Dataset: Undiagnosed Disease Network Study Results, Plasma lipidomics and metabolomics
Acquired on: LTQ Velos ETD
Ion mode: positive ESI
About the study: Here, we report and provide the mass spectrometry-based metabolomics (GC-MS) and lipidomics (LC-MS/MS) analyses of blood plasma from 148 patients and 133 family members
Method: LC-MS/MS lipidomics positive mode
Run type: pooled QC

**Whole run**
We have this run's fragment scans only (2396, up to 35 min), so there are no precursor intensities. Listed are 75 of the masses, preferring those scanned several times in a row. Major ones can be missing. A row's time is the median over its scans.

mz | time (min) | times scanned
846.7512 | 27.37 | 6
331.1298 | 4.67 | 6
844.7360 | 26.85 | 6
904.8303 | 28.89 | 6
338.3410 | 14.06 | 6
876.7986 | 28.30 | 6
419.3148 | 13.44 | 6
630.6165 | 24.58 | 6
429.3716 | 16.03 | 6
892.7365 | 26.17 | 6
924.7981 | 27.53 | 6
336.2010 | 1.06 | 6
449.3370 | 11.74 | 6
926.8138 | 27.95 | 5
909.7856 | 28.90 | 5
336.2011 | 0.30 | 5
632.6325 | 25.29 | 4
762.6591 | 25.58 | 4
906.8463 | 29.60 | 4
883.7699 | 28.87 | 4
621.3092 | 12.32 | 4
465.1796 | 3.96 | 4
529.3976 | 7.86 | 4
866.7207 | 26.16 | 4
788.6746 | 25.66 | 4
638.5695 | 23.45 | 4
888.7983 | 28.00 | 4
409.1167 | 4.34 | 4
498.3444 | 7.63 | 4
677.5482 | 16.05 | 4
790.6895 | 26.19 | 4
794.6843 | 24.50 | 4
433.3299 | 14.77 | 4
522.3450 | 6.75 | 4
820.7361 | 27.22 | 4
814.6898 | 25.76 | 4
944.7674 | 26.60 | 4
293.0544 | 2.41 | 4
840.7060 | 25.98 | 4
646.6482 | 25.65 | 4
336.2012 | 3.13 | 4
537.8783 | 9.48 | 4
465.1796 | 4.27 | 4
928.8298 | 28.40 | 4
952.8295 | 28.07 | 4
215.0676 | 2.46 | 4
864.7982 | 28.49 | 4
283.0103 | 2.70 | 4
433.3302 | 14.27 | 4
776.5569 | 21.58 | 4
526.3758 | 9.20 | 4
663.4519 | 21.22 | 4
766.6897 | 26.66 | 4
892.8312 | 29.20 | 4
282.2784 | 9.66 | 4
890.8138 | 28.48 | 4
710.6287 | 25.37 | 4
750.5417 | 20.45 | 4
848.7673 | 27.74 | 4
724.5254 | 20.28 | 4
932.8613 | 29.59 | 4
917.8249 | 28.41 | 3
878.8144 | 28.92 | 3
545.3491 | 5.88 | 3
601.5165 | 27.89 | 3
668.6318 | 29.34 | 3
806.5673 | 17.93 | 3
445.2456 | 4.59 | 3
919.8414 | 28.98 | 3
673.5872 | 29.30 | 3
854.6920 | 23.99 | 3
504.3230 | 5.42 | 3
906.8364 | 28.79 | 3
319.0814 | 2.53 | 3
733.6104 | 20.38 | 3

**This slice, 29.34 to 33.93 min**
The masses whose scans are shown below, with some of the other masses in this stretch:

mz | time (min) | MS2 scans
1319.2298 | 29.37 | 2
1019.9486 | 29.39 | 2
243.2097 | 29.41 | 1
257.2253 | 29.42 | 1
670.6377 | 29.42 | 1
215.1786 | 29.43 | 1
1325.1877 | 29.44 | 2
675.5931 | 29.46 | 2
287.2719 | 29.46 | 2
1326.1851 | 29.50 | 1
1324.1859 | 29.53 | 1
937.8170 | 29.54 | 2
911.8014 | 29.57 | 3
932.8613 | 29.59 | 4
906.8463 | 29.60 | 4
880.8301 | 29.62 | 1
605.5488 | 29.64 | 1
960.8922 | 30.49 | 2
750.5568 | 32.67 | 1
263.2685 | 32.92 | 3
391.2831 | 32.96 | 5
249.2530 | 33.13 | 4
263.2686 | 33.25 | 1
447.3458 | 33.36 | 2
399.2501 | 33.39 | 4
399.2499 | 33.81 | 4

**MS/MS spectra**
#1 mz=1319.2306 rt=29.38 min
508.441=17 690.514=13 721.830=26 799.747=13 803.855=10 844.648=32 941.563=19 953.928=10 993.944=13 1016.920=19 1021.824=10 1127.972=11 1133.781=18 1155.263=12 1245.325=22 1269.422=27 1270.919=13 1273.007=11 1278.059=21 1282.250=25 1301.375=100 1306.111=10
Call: Tentative composition C90H160NO4+. This ion alone may not settle the call.

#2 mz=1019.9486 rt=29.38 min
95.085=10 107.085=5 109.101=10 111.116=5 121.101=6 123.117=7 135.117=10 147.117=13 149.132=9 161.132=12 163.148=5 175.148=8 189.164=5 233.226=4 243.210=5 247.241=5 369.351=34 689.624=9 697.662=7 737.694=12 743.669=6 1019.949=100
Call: C72H123O2+; most likely C72H122O2 as [M+H]+. No structure assigned. A better scan would help confirm this.
Peak formulas, by exact mass: 1019.949: C72H123O2+ precursor; 743.669: C52H87O2+; 737.694: C54H89+; 697.662: C51H85+; 689.624: C48H81O2+; 369.351: C27H45+; 247.241: C18H31+; 243.210: C18H27+; 233.226: C17H29+; 189.164: C14H21+; 175.148: C13H19+; 163.148: C12H19+; 161.132: C12H17+; 149.132: C11H17+; 147.117: C11H15+; 135.117: C10H15+; 123.117: C9H15+; 121.101: C9H13+; 111.116: C8H15+; 109.101: C8H13+; 107.085: C8H11+; 95.085: C7H11+
Possible structures for C72H122O2 [M+H]+ (probability): CC(C)CCCC(C)C1CCC2C3CC=C4CC(CCCCCCCCC=CCCCCCCCC(=O)OC5CCC6(C)C(=CCC7C6CCC6(C)C(C(C)CCCC(C)C)CCC76)C5)CCC4(C)C3CCC12C 25%; none of these 75%

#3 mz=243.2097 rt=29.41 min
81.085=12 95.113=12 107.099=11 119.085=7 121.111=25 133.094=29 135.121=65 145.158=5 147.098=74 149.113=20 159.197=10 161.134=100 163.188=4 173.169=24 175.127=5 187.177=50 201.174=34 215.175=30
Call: Ion formula C18H27+; adduct and structure open. A better scan would help confirm this. Some main peaks are unassigned, so the spectrum may be mixed.

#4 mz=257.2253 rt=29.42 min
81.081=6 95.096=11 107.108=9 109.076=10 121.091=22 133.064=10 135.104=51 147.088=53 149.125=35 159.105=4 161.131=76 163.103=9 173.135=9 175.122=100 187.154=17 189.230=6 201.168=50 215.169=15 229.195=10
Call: Ion formula C19H29+; adduct and structure open. A better scan would help confirm this. Some main peaks are unassigned, so the spectrum may be mixed.

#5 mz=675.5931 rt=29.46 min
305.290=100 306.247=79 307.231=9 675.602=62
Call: Tentative composition C45H78NaO2+. The selected precursor is its M+2 isotope peak.

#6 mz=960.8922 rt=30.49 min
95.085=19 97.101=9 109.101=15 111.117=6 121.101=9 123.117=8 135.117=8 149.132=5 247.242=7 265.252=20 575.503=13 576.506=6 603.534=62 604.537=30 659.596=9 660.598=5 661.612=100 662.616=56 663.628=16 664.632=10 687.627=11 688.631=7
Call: Level 3: TG 58:2 | C61H114O6 | [M+NH4]+.
Peak formulas, by exact mass: 687.627: C45H83O4+; 663.628: C43H83O4+; 661.612: C43H81O4+; 659.596: C43H79O4+; 603.534: C39H71O4+; 575.503: C37H67O4+; 265.252: C18H33O+; 247.242: C18H31+; 149.132: C11H17+; 135.117: C10H15+; 123.117: C9H15+; 121.101: C9H13+; 111.117: C8H15+; 109.101: C8H13+; 97.101: C7H13+; 95.085: C7H11+

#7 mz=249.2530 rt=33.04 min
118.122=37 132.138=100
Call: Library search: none. No formula scored well. Low-mass fragments fit 132.138 C7H18NO+, 118.122 C6H16NO+.

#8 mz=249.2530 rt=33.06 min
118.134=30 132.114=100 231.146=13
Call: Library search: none. No formula scored well.

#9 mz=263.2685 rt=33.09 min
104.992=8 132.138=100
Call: Tentative composition C14H35N2O2+.
Peak formulas, by exact mass: 132.138: C7H18NO+ loss of C7H17NO

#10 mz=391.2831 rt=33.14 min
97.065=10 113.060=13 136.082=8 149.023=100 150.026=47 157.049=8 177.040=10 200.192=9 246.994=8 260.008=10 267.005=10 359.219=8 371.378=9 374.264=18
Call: C24H39O4+; most likely C24H38O4 as [M+H]+. No structure assigned. Class: Benzene and substituted derivatives.
Peak formulas, by exact mass: 157.049: C7H9O4+; 149.023: C8H5O3+; 113.060: C6H9O2+; 97.065: C6H9O+
Possible structures for C24H38O4 [M+H]+ (probability): Dioctyl Phthalate, CCCCCCCCOC(=O)c1ccccc1C(=O)OCCCCCCCC 8%; Diisooctyl phthalate, CC(C)CCCCCOC(=O)c1ccccc1C(=O)OCCCCCC(C)C 7%; Di-n-2-propylpentylphthalate, CCCC(CCC)COC(=O)c1ccccc1C(=O)OCC(CCC)CCC 5%; none of these 80%

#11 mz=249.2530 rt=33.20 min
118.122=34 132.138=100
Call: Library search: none. No formula scored well. Low-mass fragments fit 132.138 C7H18NO+, 118.122 C6H16NO+.

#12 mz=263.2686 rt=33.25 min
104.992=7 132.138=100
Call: Tentative composition C14H35N2O2+.
Peak formulas, by exact mass: 132.138: C7H18NO+ loss of C7H17NO

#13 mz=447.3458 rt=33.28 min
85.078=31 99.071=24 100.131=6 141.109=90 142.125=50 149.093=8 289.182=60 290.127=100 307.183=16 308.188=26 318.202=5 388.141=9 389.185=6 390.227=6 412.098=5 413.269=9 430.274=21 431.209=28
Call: Tentative composition C28H47O4+. A better scan would help confirm this. Some main peaks are unassigned, so the spectrum may be mixed.

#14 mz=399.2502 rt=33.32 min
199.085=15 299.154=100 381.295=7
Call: Ion formula C18H40O7P+; adduct and structure open. A better scan would help confirm this. Some main peaks are unassigned, so the spectrum may be mixed.

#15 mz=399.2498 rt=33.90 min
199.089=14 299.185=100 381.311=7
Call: Ion formula C18H40O7P+; adduct and structure open. A better scan would help confirm this.

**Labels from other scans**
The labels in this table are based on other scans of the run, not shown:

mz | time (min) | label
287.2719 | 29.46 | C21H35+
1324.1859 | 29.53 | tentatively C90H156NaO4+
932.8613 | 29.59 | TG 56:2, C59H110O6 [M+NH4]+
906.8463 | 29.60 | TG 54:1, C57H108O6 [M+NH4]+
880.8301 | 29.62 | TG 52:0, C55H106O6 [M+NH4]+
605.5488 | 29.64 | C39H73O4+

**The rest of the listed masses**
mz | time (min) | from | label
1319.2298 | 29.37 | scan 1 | tentatively C90H160NO4+
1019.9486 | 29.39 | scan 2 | probably C72H122O2 [M+H]+
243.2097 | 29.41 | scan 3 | probably C18H27+ (the spectrum may be mixed)
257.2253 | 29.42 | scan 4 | probably C19H29+ (the spectrum may be mixed)
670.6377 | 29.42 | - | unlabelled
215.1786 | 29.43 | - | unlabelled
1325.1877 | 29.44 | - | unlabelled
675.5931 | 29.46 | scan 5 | perhaps an isotope peak of C45H78NaO2+
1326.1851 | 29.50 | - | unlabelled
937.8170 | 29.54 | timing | probably [M+Na]+ of the molecule that gives 932.8613 (TG 56:2)
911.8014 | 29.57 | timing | probably [M+Na]+ of the molecule that gives 906.8463 (TG 54:1)
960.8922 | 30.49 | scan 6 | TG 58:2, C61H114O6 [M+NH4]+
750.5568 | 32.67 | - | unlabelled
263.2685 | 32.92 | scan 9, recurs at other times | tentatively C14H35N2O2+ (perhaps background, or a peak's tail)
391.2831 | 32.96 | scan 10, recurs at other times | probably C24H38O4 [M+H]+ (perhaps background, or a peak's tail)
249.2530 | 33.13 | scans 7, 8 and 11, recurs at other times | unlabelled (perhaps background, or a peak's tail)
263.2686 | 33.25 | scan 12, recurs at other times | tentatively C14H35N2O2+ (perhaps background, or a peak's tail)
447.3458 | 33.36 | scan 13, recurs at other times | tentatively C28H47O4+ (the spectrum may be mixed) (perhaps background, or a peak's tail)
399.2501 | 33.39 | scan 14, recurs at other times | probably C18H40O7P+ (the spectrum may be mixed) (perhaps background, or a peak's tail)
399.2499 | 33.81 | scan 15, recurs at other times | probably C18H40O7P+ (perhaps background, or a peak's tail)

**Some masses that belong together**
- At 29.59 min, 2 masses probably come from one molecule, TG 56:2 (C59H110O6): 932.8613 [M+NH4]+ and 937.8170 [M+Na]+.
- At 29.60 min, 2 masses probably come from one molecule, TG 54:1 (C57H108O6): 906.8463 [M+NH4]+ and 911.8014 [M+Na]+.